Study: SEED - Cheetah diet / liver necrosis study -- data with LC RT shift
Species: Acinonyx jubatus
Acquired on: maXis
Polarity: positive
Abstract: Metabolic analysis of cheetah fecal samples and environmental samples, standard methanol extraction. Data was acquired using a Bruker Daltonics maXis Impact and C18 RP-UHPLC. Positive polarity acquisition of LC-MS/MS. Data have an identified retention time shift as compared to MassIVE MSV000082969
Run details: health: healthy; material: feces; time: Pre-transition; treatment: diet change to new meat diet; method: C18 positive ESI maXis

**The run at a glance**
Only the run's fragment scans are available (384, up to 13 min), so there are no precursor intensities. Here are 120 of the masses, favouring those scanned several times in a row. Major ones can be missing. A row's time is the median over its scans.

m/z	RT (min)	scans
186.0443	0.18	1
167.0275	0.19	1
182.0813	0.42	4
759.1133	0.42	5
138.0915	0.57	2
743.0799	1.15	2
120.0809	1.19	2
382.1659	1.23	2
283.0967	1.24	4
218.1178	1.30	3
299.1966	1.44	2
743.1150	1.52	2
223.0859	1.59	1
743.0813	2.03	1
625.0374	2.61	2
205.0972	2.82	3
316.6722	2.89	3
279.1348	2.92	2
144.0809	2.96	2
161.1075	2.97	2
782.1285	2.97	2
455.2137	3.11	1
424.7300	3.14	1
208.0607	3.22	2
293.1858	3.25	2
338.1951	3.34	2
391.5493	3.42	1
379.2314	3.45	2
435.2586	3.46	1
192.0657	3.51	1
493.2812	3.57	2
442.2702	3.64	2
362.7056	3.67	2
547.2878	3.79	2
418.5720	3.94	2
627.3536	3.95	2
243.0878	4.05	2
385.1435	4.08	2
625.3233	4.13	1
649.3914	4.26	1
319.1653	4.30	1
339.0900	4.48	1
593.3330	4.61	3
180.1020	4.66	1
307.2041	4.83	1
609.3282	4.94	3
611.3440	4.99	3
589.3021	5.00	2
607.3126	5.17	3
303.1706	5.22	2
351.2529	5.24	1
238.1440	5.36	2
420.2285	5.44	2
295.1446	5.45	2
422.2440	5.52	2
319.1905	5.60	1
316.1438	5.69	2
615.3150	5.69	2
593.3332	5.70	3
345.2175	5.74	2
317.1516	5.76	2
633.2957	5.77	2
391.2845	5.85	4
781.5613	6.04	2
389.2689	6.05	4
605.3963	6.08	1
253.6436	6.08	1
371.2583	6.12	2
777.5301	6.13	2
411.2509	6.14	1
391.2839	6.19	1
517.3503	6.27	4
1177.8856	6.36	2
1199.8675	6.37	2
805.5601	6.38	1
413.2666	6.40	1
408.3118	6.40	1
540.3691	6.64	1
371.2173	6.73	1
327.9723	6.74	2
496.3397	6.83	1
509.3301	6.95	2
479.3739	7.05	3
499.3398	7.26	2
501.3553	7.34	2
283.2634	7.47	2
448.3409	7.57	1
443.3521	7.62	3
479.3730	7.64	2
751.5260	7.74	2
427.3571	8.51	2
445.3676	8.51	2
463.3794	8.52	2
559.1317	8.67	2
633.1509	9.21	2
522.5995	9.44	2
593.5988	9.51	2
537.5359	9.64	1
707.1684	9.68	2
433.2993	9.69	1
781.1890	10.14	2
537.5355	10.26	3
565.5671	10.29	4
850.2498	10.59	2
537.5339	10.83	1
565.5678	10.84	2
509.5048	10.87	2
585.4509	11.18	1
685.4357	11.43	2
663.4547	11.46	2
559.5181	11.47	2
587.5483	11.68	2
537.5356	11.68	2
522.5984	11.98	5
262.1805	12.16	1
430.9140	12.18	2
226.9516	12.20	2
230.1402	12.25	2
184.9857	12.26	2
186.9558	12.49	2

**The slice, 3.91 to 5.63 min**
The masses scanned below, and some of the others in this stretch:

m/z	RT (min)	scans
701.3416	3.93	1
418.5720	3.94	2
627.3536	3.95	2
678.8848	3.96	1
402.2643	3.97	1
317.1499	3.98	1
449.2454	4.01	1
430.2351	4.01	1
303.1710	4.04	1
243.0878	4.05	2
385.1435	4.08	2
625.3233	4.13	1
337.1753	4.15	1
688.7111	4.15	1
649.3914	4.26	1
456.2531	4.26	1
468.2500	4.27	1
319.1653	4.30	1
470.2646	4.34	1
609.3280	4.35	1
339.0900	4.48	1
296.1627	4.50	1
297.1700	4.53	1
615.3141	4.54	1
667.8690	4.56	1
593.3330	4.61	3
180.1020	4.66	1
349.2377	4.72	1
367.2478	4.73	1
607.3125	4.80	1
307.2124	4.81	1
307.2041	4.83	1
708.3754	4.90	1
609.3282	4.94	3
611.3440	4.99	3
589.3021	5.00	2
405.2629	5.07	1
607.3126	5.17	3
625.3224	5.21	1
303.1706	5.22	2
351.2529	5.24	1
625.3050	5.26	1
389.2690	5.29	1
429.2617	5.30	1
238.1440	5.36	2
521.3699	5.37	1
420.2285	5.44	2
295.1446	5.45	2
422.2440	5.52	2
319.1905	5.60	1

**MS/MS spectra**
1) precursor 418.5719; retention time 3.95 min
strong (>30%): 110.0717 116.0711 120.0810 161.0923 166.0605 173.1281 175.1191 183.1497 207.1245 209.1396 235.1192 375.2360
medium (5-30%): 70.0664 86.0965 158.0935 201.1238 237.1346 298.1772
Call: Fragments with one fitting formula: 161.0923 C6H13N2O3+, 120.0810 C8H10N+, 116.0711 C5H10NO2+, 110.0717 C5H8N3+, 86.0965 C5H12N+.

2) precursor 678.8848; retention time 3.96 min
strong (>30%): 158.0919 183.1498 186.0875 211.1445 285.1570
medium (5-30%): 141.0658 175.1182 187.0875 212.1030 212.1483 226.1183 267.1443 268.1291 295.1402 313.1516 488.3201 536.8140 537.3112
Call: Fragments with one fitting formula: 141.0658 C6H9N2O2+.

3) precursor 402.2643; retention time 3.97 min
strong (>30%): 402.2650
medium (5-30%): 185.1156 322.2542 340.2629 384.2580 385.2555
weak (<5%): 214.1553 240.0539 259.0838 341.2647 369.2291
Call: Ion formula probably C24H36NO4+. A better scan would help confirm this.

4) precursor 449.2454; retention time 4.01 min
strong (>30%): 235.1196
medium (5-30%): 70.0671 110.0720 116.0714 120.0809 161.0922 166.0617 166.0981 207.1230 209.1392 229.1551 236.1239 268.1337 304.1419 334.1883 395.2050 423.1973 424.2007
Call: Reads as magnesium adduct ion (MgC17H37N4O8+).

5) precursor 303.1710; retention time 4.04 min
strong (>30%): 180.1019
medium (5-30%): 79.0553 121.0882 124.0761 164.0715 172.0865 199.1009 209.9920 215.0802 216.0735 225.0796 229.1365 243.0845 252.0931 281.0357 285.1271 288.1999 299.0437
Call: Ion formula probably C17H23N2O3+. Possibly formed in the source.
Peak assignments:
  79.0553: C6H7+
  121.0882: C8H11N+•
  124.0761: C7H10NO+
  164.0715: C9H10NO2+
  180.1019: C10H14NO2+

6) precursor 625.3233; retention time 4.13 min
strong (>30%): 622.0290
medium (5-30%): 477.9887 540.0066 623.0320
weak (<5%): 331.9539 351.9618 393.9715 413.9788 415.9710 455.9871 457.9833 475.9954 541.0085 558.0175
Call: Ion formula probably C33H45N4O8+. Another ion of the same compound would help confirm this. Some main peaks are unassigned, so the spectrum may be mixed.

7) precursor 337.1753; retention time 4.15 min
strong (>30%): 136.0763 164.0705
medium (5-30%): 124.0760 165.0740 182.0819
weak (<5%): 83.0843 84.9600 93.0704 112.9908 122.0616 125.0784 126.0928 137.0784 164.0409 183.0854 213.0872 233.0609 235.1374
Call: Ion formula probably C17H25N2O5+.
Peak assignments:
  124.0760: C7H10NO+
  136.0763: C8H10NO+
  164.0705: C9H10NO2+
  182.0819: C9H12NO3+

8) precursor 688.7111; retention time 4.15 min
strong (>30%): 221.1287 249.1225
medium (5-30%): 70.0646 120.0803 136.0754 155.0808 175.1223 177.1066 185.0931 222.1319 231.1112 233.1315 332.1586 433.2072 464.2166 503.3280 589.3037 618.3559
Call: Fragments with one fitting formula: 136.0754 C8H10NO+.

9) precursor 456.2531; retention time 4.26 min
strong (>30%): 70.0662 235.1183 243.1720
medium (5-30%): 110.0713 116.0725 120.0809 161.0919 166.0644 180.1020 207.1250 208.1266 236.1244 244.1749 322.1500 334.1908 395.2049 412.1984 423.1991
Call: Fragments with one fitting formula: 161.0919 C6H13N2O3+, 120.0809 C8H10N+, 110.0713 C5H8N3+.

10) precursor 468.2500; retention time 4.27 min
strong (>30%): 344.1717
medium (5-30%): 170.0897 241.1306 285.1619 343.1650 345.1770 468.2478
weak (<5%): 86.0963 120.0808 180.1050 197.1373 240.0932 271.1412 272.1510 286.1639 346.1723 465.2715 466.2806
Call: Ion formula probably C26H34N3O5+. A better scan would help confirm this.

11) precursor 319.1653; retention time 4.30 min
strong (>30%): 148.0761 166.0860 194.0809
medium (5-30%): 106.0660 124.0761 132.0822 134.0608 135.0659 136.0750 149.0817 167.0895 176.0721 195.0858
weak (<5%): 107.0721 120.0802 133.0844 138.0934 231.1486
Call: Ion C17H23N2O4+, likely [M+H]+ of C17H22N2O4; structure open.
Peak assignments:
  106.0660: C7H8N+
  124.0761: C7H10NO+
  134.0608: C8H8NO+
  136.0750: C8H10NO+
  148.0761: C9H10NO+
  166.0860: C9H12NO2+
  194.0809: C10H12NO3+
  231.1486: C14H19N2O+

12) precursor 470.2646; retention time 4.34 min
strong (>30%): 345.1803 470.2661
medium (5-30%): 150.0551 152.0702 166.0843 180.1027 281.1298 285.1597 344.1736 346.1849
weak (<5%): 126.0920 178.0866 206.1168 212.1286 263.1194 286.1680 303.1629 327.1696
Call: Ion formula probably C26H36N3O5+. Possibly formed in the source.

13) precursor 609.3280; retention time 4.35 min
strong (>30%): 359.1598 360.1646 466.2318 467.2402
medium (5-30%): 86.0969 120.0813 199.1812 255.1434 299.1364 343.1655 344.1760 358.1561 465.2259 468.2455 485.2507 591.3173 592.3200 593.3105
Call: Ion C33H45N4O7+, likely [M+H]+ of C33H44N4O7; structure open. Class: Tetrapyrroles and derivatives.
Peak assignments:
  86.0969: C5H12N+
  120.0813: C8H10N+
  199.1812: C11H23N2O+
  255.1434: C10H23O7+
  299.1364: C12H19N4O5+
  343.1655: C19H23N2O4+
  344.1760: C22H22N3O+
  358.1561: C22H20N3O2+
  359.1598: C19H23N2O5+
  465.2259: C26H31N3O5+•
  591.3173: C33H43N4O6+

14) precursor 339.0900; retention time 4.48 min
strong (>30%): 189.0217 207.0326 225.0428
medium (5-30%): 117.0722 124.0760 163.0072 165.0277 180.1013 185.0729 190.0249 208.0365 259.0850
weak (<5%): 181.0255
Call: Likely siloxane background ion.

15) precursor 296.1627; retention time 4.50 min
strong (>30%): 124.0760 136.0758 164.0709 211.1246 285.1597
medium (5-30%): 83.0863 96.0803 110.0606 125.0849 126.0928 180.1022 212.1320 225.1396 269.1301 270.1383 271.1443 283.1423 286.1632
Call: Fragments with one fitting formula: 136.0758 C8H10NO+, 124.0760 C7H10NO+, 110.0606 C6H8NO+.

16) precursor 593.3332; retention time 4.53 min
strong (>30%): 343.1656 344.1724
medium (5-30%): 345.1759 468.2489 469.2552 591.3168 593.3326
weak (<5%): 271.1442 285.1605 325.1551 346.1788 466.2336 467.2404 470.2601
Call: Ion C33H45N4O6+, likely [M+H]+ of C33H44N4O6; structure open.

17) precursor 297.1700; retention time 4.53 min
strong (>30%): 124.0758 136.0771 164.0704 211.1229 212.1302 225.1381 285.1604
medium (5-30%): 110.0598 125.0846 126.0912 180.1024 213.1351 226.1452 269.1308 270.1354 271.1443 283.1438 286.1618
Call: Fragments with one fitting formula: 126.0912 C7H12NO+, 124.0758 C7H10NO+, 110.0598 C6H8NO+.

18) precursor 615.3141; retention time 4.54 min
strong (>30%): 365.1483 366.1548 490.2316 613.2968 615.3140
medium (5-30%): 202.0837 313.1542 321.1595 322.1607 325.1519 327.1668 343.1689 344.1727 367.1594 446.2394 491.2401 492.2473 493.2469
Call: Appears at about the same time as scan 16, and the two masses fit one molecule, C33H44N4O6, as [M+H]+ there and [M+Na]+ here. Tentatively Urobilinogen, CCC1=C(C)C(Cc2[nH]c(Cc3[nH]c(CC4NC(=O)C(C)=C4CC)c(C)c3CCC(=O)O)c(CCC(=O)O)c2C)NC1=O (C33H44N4O6, [M+Na]+). Class: Tetrapyrroles and derivatives.
Peak assignments:
  202.0837: C10H13NNaO2+
  313.1542: C18H21N2O3+
  321.1595: C20H21N2O2+
  327.1668: C14H23N4O5+
  343.1689: C24H23O2+
  365.1483: C19H22N2NaO4+
  490.2316: C26H33N3NaO5+
  492.2473: C26H35N3NaO5+
  615.3140: precursor
Structure candidates for C33H44N4O6 [M+Na]+, most likely first:
  Urobilinogen, CCC1=C(C)C(Cc2[nH]c(Cc3[nH]c(CC4NC(=O)C(C)=C4CC)c(C)c3CCC(=O)O)c(CCC(=O)O)c2C)NC1=O, p=0.62
  CCC1=C(C)C(Cc2[nH]c(Cc3[nH]c(CC4NC(=O)C(CC)=C4C)c(C)c3CCC(=O)O)c(CCC(=O)O)c2C)NC1=O, p=0.05
  other, p=0.33

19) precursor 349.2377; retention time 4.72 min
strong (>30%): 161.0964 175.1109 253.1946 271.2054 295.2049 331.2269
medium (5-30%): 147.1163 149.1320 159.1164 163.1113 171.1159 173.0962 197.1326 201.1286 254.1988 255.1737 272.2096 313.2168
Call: Tentatively Alfadolone, CC12CC(=O)C3C(CCC4CC(O)CCC43C)C1CCC2C(=O)CO (C21H32O4, [M+H]+). Class: Steroids and steroid derivatives.
Peak assignments:
  147.1163: C11H15+
  149.1320: C11H17+
  159.1164: C12H15+
  161.0964: C11H13O+
  163.1113: C11H15O+
  173.0962: C12H13O+
  201.1286: C14H17O+
  253.1946: C19H25+
  271.2054: C19H27O+
  313.2168: C21H29O2+
  331.2269: C21H31O3+
Structure candidates for C21H32O4 [M+H]+, most likely first:
  Alfadolone, CC12CC(=O)C3C(CCC4CC(O)CCC43C)C1CCC2C(=O)CO, p=0.51
  CC(=O)C1(O)CCC2C3CCC4CC(O)CCC4(C)C3C(=O)CC21C, p=0.19
  CC12CCC3C(CCC4=CC(=O)CC(O)C43C)C1CCC2C(O)CO, p=0.05
  CC(=O)C1CCC2C3CCC4CC(O)C(O)CC4(C)C3C(=O)CC12C, p=0.03
  other, p=0.22

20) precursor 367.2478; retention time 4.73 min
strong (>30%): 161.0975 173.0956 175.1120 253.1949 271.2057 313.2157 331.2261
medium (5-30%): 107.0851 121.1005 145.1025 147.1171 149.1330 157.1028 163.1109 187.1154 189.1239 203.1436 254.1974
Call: Tentatively Cortolone, CC12CCC(O)CC1CCC1C2C(=O)CC2(C)C1CCC2(O)C(O)CO (C21H34O5, [M+H]+).
Peak assignments:
  107.0851: C8H11+
  121.1005: C9H13+
  147.1171: C11H15+
  149.1330: C11H17+
  173.0956: C12H13O+
  175.1120: C12H15O+
  203.1436: C14H19O+
  253.1949: C19H25+
  271.2057: C19H27O+
Structure candidates for C21H34O5 [M+H]+, most likely first:
  Cortolone, CC12CCC(O)CC1CCC1C2C(=O)CC2(C)C1CCC2(O)C(O)CO, p=0.54
  other, p=0.46

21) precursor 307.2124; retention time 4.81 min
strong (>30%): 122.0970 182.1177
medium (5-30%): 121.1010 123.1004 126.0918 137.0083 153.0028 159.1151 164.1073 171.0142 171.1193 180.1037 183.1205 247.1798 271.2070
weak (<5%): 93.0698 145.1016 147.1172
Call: Fragments with one fitting formula: 164.1073 C10H14NO+, 126.0918 C7H12NO+, 122.0970 C8H12N+, 121.1010 C9H13+.

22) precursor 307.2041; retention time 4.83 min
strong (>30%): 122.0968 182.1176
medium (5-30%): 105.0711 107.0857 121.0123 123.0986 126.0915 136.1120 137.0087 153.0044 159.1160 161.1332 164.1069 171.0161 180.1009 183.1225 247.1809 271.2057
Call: Fragments with one fitting formula: 161.1332 C12H17+, 107.0857 C8H11+.

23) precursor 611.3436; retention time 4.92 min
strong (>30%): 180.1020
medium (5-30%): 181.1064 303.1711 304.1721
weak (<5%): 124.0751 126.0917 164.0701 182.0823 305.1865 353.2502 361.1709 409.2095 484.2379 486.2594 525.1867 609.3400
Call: Ion formula probably C33H47N4O7+. Class: Tetrapyrroles and derivatives.
Peak assignments:
  180.1020: C10H14NO2+
  303.1711: C17H23N2O3+

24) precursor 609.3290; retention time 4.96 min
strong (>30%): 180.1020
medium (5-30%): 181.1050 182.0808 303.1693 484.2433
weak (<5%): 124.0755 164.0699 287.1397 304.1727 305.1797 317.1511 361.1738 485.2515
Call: Ion C33H45N4O7+, likely [M+H]+ of C33H44N4O7; structure open. Class: Tetrapyrroles and derivatives.
Peak assignments:
  124.0755: C7H10NO+
  180.1020: C10H14NO2+
  182.0808: C9H12NO3+

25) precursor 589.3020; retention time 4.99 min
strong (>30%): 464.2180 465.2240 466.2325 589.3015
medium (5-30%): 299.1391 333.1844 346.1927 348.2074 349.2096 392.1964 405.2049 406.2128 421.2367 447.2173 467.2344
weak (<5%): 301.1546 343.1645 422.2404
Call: Ion C33H41N4O6+, likely [M+H]+ of C33H40N4O6; structure open. Class: Tetrapyrroles and derivatives.
Peak assignments:
  299.1391: C17H19N2O3+
  346.1927: C22H24N3O+
  348.2074: C22H26N3O+
  392.1964: C23H26N3O3+
  406.2128: C24H28N3O3+
  421.2367: C25H31N3O3+•
  447.2173: C28H31O5+
  464.2180: C26H30N3O5+
  589.3015: precursor
Structure candidates for C33H40N4O6 [M+H]+, most likely first:
  CC=C1C(=CC2=NC(=Cc3[nH]c(CC4NC(=O)C(CC)=C4C)c(C)c3CCC(=O)O)C(CCC(=O)O)=C2C)NC(=O)C1C (in silico), p=0.13
  other, p=0.87

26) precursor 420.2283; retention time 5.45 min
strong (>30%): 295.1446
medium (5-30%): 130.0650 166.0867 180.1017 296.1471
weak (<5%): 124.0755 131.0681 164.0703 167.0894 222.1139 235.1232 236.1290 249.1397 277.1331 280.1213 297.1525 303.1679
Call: Ion formula probably C25H30N3O3+.
Peak assignments:
  130.0650: C9H8N+
  166.0867: C9H12NO2+
  180.1017: C10H14NO2+
  277.1331: C18H17N2O+
  295.1446: C18H19N2O2+

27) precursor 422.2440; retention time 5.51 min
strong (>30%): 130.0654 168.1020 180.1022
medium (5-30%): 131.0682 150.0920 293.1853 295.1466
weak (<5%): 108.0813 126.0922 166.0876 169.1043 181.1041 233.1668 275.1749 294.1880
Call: Ion C25H32N3O3+, likely [M+H]+ of C25H31N3O3; structure open.
Peak assignments:
  108.0813: C7H10N+
  130.0654: C9H8N+
  150.0920: C9H12NO+
  168.1020: C9H14NO2+
  180.1022: C10H14NO2+

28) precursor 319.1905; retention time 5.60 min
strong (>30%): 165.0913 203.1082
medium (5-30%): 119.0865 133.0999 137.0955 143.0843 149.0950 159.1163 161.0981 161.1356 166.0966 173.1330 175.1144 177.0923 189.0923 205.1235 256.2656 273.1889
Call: The ion is C19H27O4+.
Peak assignments:
  119.0865: C9H11+
  137.0955: C9H13O+
  159.1163: C12H15+
  165.0913: C10H13O2+
  173.1330: C13H17+
  189.0923: C12H13O2+
  205.1235: C13H17O2+
Structure candidates for C19H26O4 [M+H]+, most likely first:
  CC(=O)OCCCCC(C)=CCC1=C(C)C(=O)C(C)=C(C)C1=O, p=0.15
  CC(=CCC1=C(C)C(=O)C(C)=C(C)C1=O)CCCCCC(=O)O, p=0.03
  other, p=0.82

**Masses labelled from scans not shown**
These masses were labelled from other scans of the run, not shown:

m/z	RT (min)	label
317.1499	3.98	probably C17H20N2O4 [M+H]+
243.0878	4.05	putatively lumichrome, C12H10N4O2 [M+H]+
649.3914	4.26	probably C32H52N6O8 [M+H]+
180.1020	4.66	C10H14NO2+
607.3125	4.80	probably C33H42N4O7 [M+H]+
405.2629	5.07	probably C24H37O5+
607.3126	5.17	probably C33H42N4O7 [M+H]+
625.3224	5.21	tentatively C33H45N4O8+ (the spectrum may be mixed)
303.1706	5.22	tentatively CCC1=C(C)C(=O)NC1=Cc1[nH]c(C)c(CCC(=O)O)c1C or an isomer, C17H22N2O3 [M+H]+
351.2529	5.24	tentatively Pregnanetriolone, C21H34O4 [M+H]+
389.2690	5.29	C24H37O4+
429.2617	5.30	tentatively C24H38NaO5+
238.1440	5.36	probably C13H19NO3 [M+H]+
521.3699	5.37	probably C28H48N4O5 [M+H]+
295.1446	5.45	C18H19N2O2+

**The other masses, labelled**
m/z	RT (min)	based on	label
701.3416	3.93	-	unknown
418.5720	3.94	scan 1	unknown
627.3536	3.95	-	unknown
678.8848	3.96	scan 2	unknown
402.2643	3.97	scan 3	tentatively C24H36NO4+
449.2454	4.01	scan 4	probably a magnesium adduct ion
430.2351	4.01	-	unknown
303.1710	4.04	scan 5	tentatively C17H23N2O3+
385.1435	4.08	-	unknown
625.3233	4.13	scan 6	tentatively C33H45N4O8+ (the spectrum may be mixed)
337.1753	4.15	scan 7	tentatively C17H25N2O5+
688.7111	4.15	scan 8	unknown
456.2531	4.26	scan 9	unknown
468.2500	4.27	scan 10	tentatively C26H34N3O5+
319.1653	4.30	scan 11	probably C17H22N2O4 [M+H]+
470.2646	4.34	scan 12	tentatively C26H36N3O5+
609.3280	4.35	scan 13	probably C33H44N4O7 [M+H]+
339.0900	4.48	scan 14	probably a siloxane background ion
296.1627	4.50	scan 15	unknown
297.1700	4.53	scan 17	unknown
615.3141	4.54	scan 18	tentatively Urobilinogen, C33H44N4O6 [M+Na]+
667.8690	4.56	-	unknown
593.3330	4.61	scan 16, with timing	probably [M+H]+ of the molecule that gives 615.3141 (tentatively Urobilinogen)
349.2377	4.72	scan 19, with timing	tentatively Alfadolone, C21H32O4 [M+H]+, though it may just be [M+H-H2O]+ of the molecule that gives 367.2478 (tentatively Cortolone)
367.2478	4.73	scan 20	tentatively Cortolone, C21H34O5 [M+H]+
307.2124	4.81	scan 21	unknown
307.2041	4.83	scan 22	unknown
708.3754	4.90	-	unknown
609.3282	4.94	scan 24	probably C33H44N4O7 [M+H]+
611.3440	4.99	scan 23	tentatively C33H47N4O7+
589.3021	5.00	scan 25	probably C33H40N4O6 [M+H]+
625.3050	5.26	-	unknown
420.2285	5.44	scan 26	tentatively C25H30N3O3+
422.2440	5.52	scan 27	probably C25H31N3O3 [M+H]+
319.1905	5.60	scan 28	C19H27O4+

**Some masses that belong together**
- At 4.54 min, 2 masses probably come from one molecule, tentatively Urobilinogen (C33H44N4O6): 615.3141 [M+Na]+ and 593.3330 [M+H]+.